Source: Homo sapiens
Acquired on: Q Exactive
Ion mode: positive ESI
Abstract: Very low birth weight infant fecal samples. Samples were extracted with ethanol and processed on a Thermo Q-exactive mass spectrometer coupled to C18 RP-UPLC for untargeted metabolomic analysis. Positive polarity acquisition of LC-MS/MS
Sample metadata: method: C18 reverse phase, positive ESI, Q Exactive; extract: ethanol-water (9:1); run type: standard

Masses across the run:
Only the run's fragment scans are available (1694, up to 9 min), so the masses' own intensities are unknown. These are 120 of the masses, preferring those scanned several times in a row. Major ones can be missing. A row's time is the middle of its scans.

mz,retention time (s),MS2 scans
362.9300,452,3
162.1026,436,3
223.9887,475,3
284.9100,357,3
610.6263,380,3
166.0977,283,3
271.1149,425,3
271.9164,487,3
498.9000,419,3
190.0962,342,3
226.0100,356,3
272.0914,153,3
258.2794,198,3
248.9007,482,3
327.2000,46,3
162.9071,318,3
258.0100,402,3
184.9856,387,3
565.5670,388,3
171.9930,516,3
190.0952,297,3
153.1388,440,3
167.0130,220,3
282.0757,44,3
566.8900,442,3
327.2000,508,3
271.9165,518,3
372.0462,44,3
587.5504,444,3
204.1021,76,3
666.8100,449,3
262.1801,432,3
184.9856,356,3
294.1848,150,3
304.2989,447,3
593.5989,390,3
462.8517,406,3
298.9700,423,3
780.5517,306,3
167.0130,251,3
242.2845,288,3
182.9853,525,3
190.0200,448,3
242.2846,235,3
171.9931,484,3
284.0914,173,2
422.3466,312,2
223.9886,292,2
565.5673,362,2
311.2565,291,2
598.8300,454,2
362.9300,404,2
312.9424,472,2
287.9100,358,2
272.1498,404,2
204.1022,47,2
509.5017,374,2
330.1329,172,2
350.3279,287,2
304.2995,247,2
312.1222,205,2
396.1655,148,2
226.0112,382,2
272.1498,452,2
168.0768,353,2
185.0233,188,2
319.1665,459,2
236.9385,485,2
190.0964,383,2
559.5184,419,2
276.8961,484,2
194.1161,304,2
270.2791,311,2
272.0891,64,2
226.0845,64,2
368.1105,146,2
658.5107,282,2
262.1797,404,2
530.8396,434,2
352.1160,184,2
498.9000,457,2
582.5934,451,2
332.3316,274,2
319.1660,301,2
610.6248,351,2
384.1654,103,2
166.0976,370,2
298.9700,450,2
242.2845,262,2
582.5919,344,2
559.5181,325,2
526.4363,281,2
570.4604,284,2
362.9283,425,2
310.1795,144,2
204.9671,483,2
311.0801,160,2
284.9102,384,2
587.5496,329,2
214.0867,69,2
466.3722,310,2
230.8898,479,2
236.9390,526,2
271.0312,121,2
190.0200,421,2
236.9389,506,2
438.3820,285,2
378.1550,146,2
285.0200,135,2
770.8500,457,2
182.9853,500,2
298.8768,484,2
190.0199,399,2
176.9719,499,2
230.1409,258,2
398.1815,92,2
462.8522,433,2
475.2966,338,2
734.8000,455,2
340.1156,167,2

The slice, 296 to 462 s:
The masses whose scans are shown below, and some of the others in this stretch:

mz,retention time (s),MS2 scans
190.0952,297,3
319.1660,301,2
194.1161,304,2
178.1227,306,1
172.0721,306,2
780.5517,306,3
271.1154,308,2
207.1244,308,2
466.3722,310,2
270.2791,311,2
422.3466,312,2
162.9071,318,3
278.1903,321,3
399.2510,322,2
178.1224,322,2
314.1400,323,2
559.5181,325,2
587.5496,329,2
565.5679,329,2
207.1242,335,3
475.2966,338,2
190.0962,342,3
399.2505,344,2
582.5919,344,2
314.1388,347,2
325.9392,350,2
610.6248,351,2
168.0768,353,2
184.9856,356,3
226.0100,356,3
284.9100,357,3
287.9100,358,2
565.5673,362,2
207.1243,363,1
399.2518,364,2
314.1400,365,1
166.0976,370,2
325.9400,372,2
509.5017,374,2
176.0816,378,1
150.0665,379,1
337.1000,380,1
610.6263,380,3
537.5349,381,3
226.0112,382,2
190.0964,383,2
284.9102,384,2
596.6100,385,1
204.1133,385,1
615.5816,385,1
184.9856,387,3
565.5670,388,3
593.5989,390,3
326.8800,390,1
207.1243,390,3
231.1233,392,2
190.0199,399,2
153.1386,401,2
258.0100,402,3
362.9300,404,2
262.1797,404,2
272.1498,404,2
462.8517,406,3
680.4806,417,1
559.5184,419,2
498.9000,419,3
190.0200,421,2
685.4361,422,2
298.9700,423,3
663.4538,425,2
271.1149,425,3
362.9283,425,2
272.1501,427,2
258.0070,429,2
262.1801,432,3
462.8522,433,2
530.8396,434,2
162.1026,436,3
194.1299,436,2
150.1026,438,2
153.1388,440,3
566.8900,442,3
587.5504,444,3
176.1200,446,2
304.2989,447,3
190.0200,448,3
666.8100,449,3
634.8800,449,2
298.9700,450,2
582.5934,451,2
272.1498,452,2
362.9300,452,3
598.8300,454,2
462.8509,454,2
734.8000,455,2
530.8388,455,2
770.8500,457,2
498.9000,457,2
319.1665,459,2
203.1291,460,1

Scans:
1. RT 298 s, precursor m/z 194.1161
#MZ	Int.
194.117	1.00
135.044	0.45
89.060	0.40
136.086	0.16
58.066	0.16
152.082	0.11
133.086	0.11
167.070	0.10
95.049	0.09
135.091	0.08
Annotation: Composition C11H16NO2+; not identified further. Confidence 1.00.
Candidates for C11H16NO2 [M]+, with the chance of each:
  (4-carboxyphenyl)methyl-trimethylazanium, C[N+](C)(C)Cc1ccc(C(=O)O)cc1 (23%)
  other (77%)
Peak assignments:
  58.066 C3H8N+
  95.049 C6H7O+
  135.044 C8H7O2+
  194.117 precursor

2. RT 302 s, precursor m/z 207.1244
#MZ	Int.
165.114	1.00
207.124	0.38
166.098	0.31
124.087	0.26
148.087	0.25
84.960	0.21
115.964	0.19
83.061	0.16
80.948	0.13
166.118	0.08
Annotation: Composition C10H15N4O+; not identified further. Confidence 1.00.
Peak assignments:
  83.061 C4H7N2+
  124.087 C6H10N3+
  148.087 C8H10N3+
  165.114 C8H13N4+
  166.098 C8H12N3O+
  207.124 precursor

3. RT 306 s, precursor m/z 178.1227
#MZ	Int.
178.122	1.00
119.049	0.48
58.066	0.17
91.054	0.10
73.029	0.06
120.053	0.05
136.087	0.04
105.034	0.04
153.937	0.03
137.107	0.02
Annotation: Composition C11H16NO+; not identified further. Confidence 1.00.
Candidates for C11H16NO [M]+, with the chance of each:
  trimethyl(phenacyl)azanium, C[N+](C)(C)CC(=O)c1ccccc1 (40%)
  (2-formylphenyl)methyl-trimethylazanium, C[N+](C)(C)Cc1ccccc1C=O (14%)
  (3-formylphenyl)methyl-trimethylazanium, C[N+](C)(C)Cc1cccc(C=O)c1 (10%)
  (4-formylphenyl)methyl-trimethylazanium, C[N+](C)(C)Cc1ccc(C=O)cc1 (3%)
  other (33%)
Peak assignments:
  58.066 C3H8N+
  91.054 C7H7+
  105.034 C7H5O+
  119.049 C8H7O+
  178.122 precursor

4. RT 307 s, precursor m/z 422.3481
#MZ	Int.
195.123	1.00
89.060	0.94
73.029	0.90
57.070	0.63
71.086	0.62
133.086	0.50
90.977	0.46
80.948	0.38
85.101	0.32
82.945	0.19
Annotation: Ion C22H48NO6+, likely [M+NH4]+ of C22H44O6; structure open. Confidence 0.93.
Peak assignments:
  57.070 C4H9+
  71.086 C5H11+
  73.029 C3H5O2+
  85.101 C6H13+
  195.123 C8H19O5+

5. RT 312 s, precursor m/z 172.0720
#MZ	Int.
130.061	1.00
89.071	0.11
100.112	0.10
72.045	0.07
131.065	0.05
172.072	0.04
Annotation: Ion C6H10N3O3+, likely [M+H]+ of C6H9N3O3; structure open. Confidence 0.92.
Candidates for C6H9N3O3 [M+H]+, with the chance of each:
  1-[2-(nitromethylidene)imidazolidin-1-yl]ethanone, CC(=O)N1CCNC1=C[N+](=O)[O-] (11%)
  other (89%)
Peak assignments:
  72.045 C3H6NO+
  89.071 C3H9N2O+
  130.061 C4H8N3O2+
  172.072 precursor

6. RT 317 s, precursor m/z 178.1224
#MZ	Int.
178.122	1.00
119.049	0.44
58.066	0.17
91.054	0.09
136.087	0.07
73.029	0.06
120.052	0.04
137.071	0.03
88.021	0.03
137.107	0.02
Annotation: Composition C11H16NO+; not identified further. Confidence 1.00.
Candidates for C11H16NO [M]+, with the chance of each:
  (2-formylphenyl)methyl-trimethylazanium, C[N+](C)(C)Cc1ccccc1C=O (8%)
  (3-formylphenyl)methyl-trimethylazanium, C[N+](C)(C)Cc1cccc(C=O)c1 (5%)
  other (87%)
Peak assignments:
  58.066 C3H8N+
  91.054 C7H7+
  119.049 C8H7O+
  178.122 precursor

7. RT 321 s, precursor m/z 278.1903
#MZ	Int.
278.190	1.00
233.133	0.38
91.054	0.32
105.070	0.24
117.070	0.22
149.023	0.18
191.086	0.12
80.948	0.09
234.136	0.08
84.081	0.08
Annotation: Composition C20H24N+; not identified further. Confidence 1.00. Likely class: Dibenzocycloheptenes.
Peak assignments:
  84.081 C5H10N+
  91.054 C7H7+
  105.070 C8H9+
  117.070 C9H9+
  191.086 C15H11+
  233.133 C18H17+
  278.190 precursor

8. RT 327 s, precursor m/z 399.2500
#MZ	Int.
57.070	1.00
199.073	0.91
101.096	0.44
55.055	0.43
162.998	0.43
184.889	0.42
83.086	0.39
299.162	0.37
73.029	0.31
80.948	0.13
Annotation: C18H39O7P, seen as [M+H]+; assigned to Tri(butoxyethyl)phosphate, CCCCOCCOP(=O)(OCCOCCCC)OCCOCCCC. Confidence 0.91. Likely class: Organic phosphoric acids and derivatives.
Candidates for C18H39O7P [M+H]+, with the chance of each:
  Tri(butoxyethyl)phosphate, CCCCOCCOP(=O)(OCCOCCCC)OCCOCCCC (91%)
  other (9%)
Peak assignments:
  55.055 C4H7+
  57.070 C4H9+
  73.029 C3H5O2+
  83.086 C6H11+
  101.096 C6H13O+
  199.073 C6H16O5P+
  299.162 C12H28O6P+

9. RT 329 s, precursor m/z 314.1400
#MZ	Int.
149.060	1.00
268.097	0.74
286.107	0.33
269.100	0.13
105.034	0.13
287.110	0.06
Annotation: Composition C18H20NO4+; not identified further. Confidence 1.00. Likely class: Coumarins and derivatives.
Peak assignments:
  105.034 C7H5O+
  149.060 C9H9O2+
  268.097 C16H14NO3+
  286.107 C16H16NO4+

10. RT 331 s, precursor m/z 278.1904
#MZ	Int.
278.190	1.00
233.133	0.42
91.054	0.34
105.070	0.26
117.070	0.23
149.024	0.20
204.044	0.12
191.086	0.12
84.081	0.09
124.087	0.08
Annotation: Composition C20H24N+; not identified further. Confidence 1.00. Likely class: Dibenzocycloheptenes.
Peak assignments:
  84.081 C5H10N+
  91.054 C7H7+
  105.070 C8H9+
  117.070 C9H9+
  191.086 C15H11+
  233.133 C18H17+
  278.190 precursor

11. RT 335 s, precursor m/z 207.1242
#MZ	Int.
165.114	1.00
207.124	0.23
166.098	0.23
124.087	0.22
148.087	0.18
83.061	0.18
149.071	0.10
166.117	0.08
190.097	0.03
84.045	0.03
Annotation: Ion C10H15N4O+, likely [M+H]+ of C10H14N4O; structure open. Confidence 0.80.
Peak assignments:
  83.061 C4H7N2+
  124.087 C6H10N3+
  148.087 C8H10N3+
  149.071 C8H9N2O+
  165.114 C8H13N4+
  166.098 C8H12N3O+
  207.124 precursor

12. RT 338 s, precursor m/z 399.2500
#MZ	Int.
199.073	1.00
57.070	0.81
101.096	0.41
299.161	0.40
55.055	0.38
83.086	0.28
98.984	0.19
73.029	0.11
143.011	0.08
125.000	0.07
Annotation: C18H39O7P, seen as [M+H]+; assigned to Tri(butoxyethyl)phosphate, CCCCOCCOP(=O)(OCCOCCCC)OCCOCCCC. Confidence 0.96. Likely class: Organic phosphoric acids and derivatives.
Candidates for C18H39O7P [M+H]+, with the chance of each:
  Tri(butoxyethyl)phosphate, CCCCOCCOP(=O)(OCCOCCCC)OCCOCCCC (96%)
  other (4%)
Peak assignments:
  55.055 C4H7+
  57.070 C4H9+
  73.029 C3H5O2+
  83.086 C6H11+
  98.984 H4O4P+
  101.096 C6H13O+
  125.000 C2H6O4P+
  143.011 C2H8O5P+
  199.073 C6H16O5P+
  299.161 C12H28O6P+

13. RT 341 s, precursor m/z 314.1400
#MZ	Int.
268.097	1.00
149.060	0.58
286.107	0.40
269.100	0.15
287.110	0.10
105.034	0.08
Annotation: Composition C18H20NO4+; not identified further. Confidence 1.00. Likely class: Coumarins and derivatives.
Peak assignments:
  105.034 C7H5O+
  149.060 C9H9O2+
  268.097 C16H14NO3+
  286.107 C16H16NO4+

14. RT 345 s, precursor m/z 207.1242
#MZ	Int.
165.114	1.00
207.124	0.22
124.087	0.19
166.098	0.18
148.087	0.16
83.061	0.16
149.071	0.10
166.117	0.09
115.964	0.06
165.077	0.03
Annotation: Ion C10H15N4O+, likely [M+H]+ of C10H14N4O; structure open. Confidence 0.79.
Peak assignments:
  83.061 C4H7N2+
  124.087 C6H10N3+
  148.087 C8H10N3+
  149.071 C8H9N2O+
  165.114 C8H13N4+
  166.098 C8H12N3O+
  207.124 precursor

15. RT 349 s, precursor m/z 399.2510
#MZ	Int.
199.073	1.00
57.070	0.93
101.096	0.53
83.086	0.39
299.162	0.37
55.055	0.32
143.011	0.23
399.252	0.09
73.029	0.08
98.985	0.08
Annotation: C18H39O7P, seen as [M+H]+; assigned to Tri(butoxyethyl)phosphate, CCCCOCCOP(=O)(OCCOCCCC)OCCOCCCC. Confidence 0.97. Likely class: Organic phosphoric acids and derivatives.
Candidates for C18H39O7P [M+H]+, with the chance of each:
  Tri(butoxyethyl)phosphate, CCCCOCCOP(=O)(OCCOCCCC)OCCOCCCC (97%)
  other (3%)
Peak assignments:
  55.055 C4H7+
  57.070 C4H9+
  73.029 C3H5O2+
  83.086 C6H11+
  98.985 H4O4P+
  101.096 C6H13O+
  143.011 C2H8O5P+
  199.073 C6H16O5P+
  299.162 C12H28O6P+
  399.252 precursor

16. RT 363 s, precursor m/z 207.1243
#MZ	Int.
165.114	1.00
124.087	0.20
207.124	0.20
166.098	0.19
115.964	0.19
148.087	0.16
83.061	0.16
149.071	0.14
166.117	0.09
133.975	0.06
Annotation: Composition C10H15N4O+; not identified further. Confidence 0.95.
Peak assignments:
  83.061 C4H7N2+
  124.087 C6H10N3+
  148.087 C8H10N3+
  149.071 C8H9N2O+
  165.114 C8H13N4+
  166.098 C8H12N3O+
  207.124 precursor

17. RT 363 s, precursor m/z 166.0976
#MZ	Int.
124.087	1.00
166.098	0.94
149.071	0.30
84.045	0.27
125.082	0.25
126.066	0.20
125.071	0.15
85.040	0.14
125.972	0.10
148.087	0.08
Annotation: Composition C8H12N3O+; not identified further. Confidence 1.00.
Peak assignments:
  84.045 C4H6NO+
  85.040 C3H5N2O+
  124.087 C6H10N3+
  125.071 C6H9N2O+
  126.066 C5H8N3O+
  148.087 C8H10N3+
  149.071 C8H9N2O+
  166.098 precursor

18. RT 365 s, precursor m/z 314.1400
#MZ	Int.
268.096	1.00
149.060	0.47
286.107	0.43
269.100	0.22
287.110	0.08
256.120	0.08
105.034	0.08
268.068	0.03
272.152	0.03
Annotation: C18H19NO4, seen as [M+H]+; assigned to Coumarin 314, CCOC(=O)c1cc2cc3c4c(c2oc1=O)CCCN4CCC3. Confidence 0.95.
Candidates for C18H19NO4 [M+H]+, with the chance of each:
  Coumarin 314, CCOC(=O)c1cc2cc3c4c(c2oc1=O)CCCN4CCC3 (95%)
  other (5%)
Peak assignments:
  105.034 C7H5O+
  149.060 C9H9O2+
  268.096 C16H14NO3+
  286.107 C16H16NO4+

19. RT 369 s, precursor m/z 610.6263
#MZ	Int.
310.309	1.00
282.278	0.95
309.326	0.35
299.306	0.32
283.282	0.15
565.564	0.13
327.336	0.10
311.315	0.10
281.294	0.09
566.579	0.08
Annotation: Composition C38H80N3O2+; not identified further. Another ion of the same compound would help confirm this. Confidence 0.92.
Peak assignments:
  281.294 C18H37N2+
  282.278 C18H36NO+
  299.306 C18H39N2O+
  309.326 C20H41N2+
  310.309 C20H40NO+
  327.336 C20H43N2O+
  565.564 C36H73N2O2+

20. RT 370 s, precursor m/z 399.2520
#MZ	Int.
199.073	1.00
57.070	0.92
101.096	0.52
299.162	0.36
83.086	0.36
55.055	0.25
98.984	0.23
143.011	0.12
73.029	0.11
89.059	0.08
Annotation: Composition C18H40O7P+; not identified further. Confidence 1.00. Likely class: Organic phosphoric acids and derivatives.
Peak assignments:
  55.055 C4H7+
  57.070 C4H9+
  73.029 C3H5O2+
  83.086 C6H11+
  89.059 C4H9O2+
  98.984 H4O4P+
  101.096 C6H13O+
  143.011 C2H8O5P+
  199.073 C6H16O5P+
  299.162 C12H28O6P+

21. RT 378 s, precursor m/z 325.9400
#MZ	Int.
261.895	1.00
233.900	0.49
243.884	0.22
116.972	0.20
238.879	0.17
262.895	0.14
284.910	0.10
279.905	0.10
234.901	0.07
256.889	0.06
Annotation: Likely inorganic or metal-containing ion. Confidence 0.80.

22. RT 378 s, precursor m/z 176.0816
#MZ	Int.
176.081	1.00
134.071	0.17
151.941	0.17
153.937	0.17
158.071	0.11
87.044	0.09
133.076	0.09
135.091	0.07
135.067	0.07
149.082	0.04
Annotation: Tentative composition C9H10N3O+. Confidence 0.52.
Peak assignments:
  133.076 C8H9N2+
  134.071 C7H8N3+
  158.071 C9H8N3+
  176.081 precursor

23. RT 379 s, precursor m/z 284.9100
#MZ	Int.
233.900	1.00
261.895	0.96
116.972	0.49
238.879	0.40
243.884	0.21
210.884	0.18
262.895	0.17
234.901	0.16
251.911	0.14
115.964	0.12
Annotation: Likely inorganic or metal-containing ion. Confidence 0.80.

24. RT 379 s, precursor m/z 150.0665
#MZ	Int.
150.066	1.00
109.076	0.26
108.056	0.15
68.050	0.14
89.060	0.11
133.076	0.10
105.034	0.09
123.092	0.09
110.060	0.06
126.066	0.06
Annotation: Tentative composition C7H8N3O+.

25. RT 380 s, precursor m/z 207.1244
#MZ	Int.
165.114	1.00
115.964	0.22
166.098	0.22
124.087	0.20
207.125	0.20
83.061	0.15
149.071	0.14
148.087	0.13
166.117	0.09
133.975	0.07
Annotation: Composition C10H15N4O+; not identified further. Confidence 0.95.
Peak assignments:
  83.061 C4H7N2+
  124.087 C6H10N3+
  148.087 C8H10N3+
  149.071 C8H9N2O+
  165.114 C8H13N4+
  166.098 C8H12N3O+
  207.125 precursor

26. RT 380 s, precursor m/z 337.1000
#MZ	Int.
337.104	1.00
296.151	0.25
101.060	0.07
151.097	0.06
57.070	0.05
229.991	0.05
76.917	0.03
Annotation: Tentative composition C27H13+. Possibly formed in the source.

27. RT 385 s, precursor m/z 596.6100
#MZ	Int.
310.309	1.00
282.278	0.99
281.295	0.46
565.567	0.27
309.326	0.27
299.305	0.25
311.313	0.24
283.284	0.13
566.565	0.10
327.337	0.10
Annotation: Tentative composition C37H78N3O2+. Confidence 0.53.
Candidates for C37H74N2O2 [M+NH4]+, with the chance of each:
  N-[2-(heptadecanoylamino)ethyl]octadecanamide, CCCCCCCCCCCCCCCCCC(=O)NCCNC(=O)CCCCCCCCCCCCCCCC (50%)
  other (50%)
Peak assignments:
  281.295 C18H37N2+
  282.278 C18H36NO+
  299.305 C18H39N2O+
  309.326 C20H41N2+
  310.309 C20H40NO+
  327.337 C20H43N2O+
  565.567 C36H73N2O2+
  566.565 C35H72N3O2+

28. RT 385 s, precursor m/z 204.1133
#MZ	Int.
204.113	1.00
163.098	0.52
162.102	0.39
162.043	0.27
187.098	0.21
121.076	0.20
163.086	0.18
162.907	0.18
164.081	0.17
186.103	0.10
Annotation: Tentative composition C11H14N3O+. Confidence 0.52.
Peak assignments:
  121.076 C7H9N2+
  162.102 C9H12N3+
  163.086 C9H11N2O+
  164.081 C8H10N3O+
  186.103 C11H12N3+
  204.113 precursor

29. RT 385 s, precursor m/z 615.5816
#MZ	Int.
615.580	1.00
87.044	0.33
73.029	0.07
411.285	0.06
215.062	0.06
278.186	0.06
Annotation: Likely inorganic or metal-containing ion. A better scan would help confirm this. Confidence 0.76.

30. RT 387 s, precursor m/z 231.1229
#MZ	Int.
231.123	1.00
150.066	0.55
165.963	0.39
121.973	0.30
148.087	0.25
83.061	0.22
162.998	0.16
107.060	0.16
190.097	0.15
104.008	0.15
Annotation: Tentative composition C12H15N4O+. A better scan would help confirm this.

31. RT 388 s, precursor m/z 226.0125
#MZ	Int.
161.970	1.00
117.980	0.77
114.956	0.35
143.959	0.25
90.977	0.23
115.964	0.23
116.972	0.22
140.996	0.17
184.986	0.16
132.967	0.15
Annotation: Likely inorganic or metal-containing ion. Confidence 0.80.

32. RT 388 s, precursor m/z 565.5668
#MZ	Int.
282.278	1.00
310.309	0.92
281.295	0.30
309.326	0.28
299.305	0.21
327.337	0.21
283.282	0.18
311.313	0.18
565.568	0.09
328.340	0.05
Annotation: Likely N-[2-(hexadecanoylamino)ethyl]octadecanamide, CCCCCCCCCCCCCCCCCC(=O)NCCNC(=O)CCCCCCCCCCCCCCC or a close isomer (C36H72N2O2, [M+H]+). Confidence 0.73. Likely class: Fatty Acyls.
Peak assignments:
  281.295 C18H37N2+
  282.278 C18H36NO+
  299.305 C18H39N2O+
  309.326 C20H41N2+
  310.309 C20H40NO+
  327.337 C20H43N2O+
  565.568 precursor

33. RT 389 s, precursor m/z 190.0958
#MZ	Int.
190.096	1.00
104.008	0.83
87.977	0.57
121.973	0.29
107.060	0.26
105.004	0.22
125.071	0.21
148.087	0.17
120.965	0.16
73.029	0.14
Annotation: No formula scored well. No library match.

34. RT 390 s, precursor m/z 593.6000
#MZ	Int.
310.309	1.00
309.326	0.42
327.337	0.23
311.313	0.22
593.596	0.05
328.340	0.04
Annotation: Likely CCCCCCCCCCCCCCCCCC(=O)NCCNC(=O)CCCCCCCCCCCCCCCCC or a close isomer (C38H76N2O2, [M+H]+). Confidence 0.75. Likely class: Fatty Acyls.
Peak assignments:
  309.326 C20H41N2+
  310.309 C20H40NO+
  327.337 C20H43N2O+
  593.596 precursor

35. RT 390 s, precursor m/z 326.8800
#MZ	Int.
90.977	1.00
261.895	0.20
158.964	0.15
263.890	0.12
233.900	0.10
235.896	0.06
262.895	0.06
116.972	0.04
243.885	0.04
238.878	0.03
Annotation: Likely inorganic or metal-containing ion. Confidence 0.80.

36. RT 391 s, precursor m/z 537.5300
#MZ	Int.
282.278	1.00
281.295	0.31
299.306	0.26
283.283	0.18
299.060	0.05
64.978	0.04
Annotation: Likely N-[2-(hexadecanoylamino)ethyl]hexadecanamide, CCCCCCCCCCCCCCCC(=O)NCCNC(=O)CCCCCCCCCCCCCCC or a close isomer (C34H68N2O2, [M+H]+). Confidence 0.72. Likely class: Fatty Acyls.
Peak assignments:
  281.295 C18H37N2+
  282.278 C18H36NO+
  299.306 C18H39N2O+

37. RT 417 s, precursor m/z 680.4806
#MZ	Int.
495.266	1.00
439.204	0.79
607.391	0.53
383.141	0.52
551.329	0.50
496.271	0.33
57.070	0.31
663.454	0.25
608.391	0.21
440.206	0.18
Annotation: Composition C42H67NO4P+; not identified further. Confidence 0.94.
Peak assignments:
  57.070 C4H9+
  383.141 C22H24O4P+
  439.204 C26H32O4P+
  495.266 C30H40O4P+
  551.329 C34H48O4P+
  607.391 C38H56O4P+
  663.454 C42H64O4P+

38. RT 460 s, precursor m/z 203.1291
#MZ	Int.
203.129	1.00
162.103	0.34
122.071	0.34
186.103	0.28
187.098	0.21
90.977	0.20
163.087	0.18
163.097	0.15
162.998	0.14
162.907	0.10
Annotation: Composition C11H15N4+; not identified further. Confidence 0.90.
Peak assignments:
  122.071 C6H8N3+
  162.103 C9H12N3+
  163.097 C8H11N4+
  186.103 C11H12N3+
  187.098 C10H11N4+
  203.129 precursor

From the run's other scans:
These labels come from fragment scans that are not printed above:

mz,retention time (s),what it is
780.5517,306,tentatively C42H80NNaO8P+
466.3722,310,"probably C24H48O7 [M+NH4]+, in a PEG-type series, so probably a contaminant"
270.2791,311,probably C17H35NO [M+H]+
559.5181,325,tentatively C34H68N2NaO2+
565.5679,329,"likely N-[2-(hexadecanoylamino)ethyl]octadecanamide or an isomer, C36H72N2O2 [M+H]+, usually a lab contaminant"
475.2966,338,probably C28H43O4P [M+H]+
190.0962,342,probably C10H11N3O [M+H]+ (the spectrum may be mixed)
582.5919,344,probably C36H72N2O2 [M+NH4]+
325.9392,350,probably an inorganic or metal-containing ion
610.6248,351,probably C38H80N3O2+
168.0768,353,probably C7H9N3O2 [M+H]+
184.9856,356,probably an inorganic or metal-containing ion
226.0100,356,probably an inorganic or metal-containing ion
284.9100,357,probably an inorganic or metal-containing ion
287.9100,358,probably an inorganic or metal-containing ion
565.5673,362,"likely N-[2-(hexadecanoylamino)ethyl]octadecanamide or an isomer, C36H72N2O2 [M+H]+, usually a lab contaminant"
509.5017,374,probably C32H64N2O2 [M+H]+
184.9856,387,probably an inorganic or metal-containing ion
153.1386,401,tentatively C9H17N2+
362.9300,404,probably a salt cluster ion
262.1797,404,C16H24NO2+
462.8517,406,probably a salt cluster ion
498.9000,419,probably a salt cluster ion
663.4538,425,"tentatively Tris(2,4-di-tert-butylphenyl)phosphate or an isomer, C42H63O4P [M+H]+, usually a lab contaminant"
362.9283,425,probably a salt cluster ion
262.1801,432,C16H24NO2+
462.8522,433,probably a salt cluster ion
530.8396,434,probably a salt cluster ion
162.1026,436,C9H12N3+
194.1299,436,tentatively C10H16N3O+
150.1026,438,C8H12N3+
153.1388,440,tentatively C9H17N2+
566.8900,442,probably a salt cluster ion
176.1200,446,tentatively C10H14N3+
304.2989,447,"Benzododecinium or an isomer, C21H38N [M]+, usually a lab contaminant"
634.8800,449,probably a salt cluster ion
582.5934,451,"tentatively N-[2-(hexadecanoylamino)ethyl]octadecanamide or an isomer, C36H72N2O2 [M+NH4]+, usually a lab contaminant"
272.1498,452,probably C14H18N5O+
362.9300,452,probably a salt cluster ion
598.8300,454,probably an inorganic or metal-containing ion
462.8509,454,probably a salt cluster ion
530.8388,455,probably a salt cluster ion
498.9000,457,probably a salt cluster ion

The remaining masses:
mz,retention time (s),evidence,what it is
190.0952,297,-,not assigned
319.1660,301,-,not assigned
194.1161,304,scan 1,C11H16NO2+
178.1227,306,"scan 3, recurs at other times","C11H16NO+ (perhaps background, or a peak's tail)"
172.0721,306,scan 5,probably C6H9N3O3 [M+H]+
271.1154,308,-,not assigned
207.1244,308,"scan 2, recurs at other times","C10H15N4O+ (perhaps background, or a peak's tail)"
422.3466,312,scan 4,"probably C22H44O6 [M+NH4]+, in a PEG-type series, so probably a contaminant"
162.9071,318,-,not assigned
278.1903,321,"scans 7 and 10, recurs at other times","C20H24N+ (perhaps background, or a peak's tail)"
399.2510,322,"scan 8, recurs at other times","Tri(butoxyethyl)phosphate, C18H39O7P [M+H]+, usually a lab contaminant (perhaps background, or a peak's tail)"
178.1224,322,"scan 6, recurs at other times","C11H16NO+ (perhaps background, or a peak's tail)"
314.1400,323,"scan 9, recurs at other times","C18H20NO4+ (perhaps background, or a peak's tail)"
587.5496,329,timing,"probably [M+Na]+ of the molecule that gives 565.5679 (likely N-[2-(hexadecanoylamino)ethyl]octadecanamide or an isomer), usually a lab contaminant"
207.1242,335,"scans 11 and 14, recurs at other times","probably C10H14N4O [M+H]+ (perhaps background, or a peak's tail)"
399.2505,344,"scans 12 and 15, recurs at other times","Tri(butoxyethyl)phosphate, C18H39O7P [M+H]+, usually a lab contaminant (perhaps background, or a peak's tail)"
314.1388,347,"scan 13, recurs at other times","C18H20NO4+ (perhaps background, or a peak's tail)"
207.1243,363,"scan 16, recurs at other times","C10H15N4O+ (perhaps background, or a peak's tail)"
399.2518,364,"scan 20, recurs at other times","C18H40O7P+ (perhaps background, or a peak's tail)"
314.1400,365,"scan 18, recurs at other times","Coumarin 314, C18H19NO4 [M+H]+, usually a lab contaminant (perhaps background, or a peak's tail)"
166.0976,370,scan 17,C8H12N3O+
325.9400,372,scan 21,probably an inorganic or metal-containing ion
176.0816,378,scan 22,tentatively C9H10N3O+
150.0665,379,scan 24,tentatively C7H8N3O+
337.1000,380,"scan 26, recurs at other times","tentatively C27H13+ (perhaps background, or a peak's tail)"
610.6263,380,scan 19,probably C38H80N3O2+
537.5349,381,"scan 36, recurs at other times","likely N-[2-(hexadecanoylamino)ethyl]hexadecanamide or an isomer, C34H68N2O2 [M+H]+, usually a lab contaminant (perhaps background, or a peak's tail)"
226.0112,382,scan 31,probably an inorganic or metal-containing ion
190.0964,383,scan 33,not assigned
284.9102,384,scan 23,probably an inorganic or metal-containing ion
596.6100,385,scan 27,tentatively C37H78N3O2+
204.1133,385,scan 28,tentatively C11H14N3O+
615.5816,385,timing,"probably [M+Na]+ of the molecule that gives 593.5989 (C38H76N2O2), usually a lab contaminant"
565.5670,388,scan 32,"likely N-[2-(hexadecanoylamino)ethyl]octadecanamide or an isomer, C36H72N2O2 [M+H]+, usually a lab contaminant"
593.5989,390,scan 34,"likely CCCCCCCCCCCCCCCCCC(=O)NCCNC(=O)CCCCCCCCCCCCCCCCC or an isomer, C38H76N2O2 [M+H]+, usually a lab contaminant"
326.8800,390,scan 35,probably an inorganic or metal-containing ion
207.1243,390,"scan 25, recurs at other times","C10H15N4O+ (perhaps background, or a peak's tail)"
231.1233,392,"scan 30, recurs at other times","tentatively C12H15N4O+ (perhaps background, or a peak's tail)"
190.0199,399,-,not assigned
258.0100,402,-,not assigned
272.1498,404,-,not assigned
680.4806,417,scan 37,C42H67NO4P+
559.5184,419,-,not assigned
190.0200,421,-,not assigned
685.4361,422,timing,"probably [M+Na]+ of the molecule that gives 663.4538 (tentatively Tris(2,4-di-tert-butylphenyl)phosphate or an isomer), usually a lab contaminant"
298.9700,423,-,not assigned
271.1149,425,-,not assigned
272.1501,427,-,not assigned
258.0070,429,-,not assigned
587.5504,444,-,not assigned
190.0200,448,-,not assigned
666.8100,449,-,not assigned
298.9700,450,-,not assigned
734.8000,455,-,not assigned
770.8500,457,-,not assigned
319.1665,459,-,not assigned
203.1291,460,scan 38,C11H15N4+

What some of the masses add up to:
- At 329 s, 2 masses probably come from one molecule, likely N-[2-(hexadecanoylamino)ethyl]octadecanamide or an isomer (C36H72N2O2), usually a lab contaminant: 565.5679 [M+H]+ and 587.5496 [M+Na]+.
- At 390 s, 2 masses probably come from one molecule, likely CCCCCCCCCCCCCCCCCC(=O)NCCNC(=O)CCCCCCCCCCCCCCCCC or an isomer (C38H76N2O2), usually a lab contaminant: 593.5989 [M+H]+ and 615.5816 [M+Na]+.
- At 425 s, 2 masses probably come from one molecule, tentatively Tris(2,4-di-tert-butylphenyl)phosphate or an isomer (C42H63O4P), usually a lab contaminant: 663.4538 [M+H]+ and 685.4361 [M+Na]+.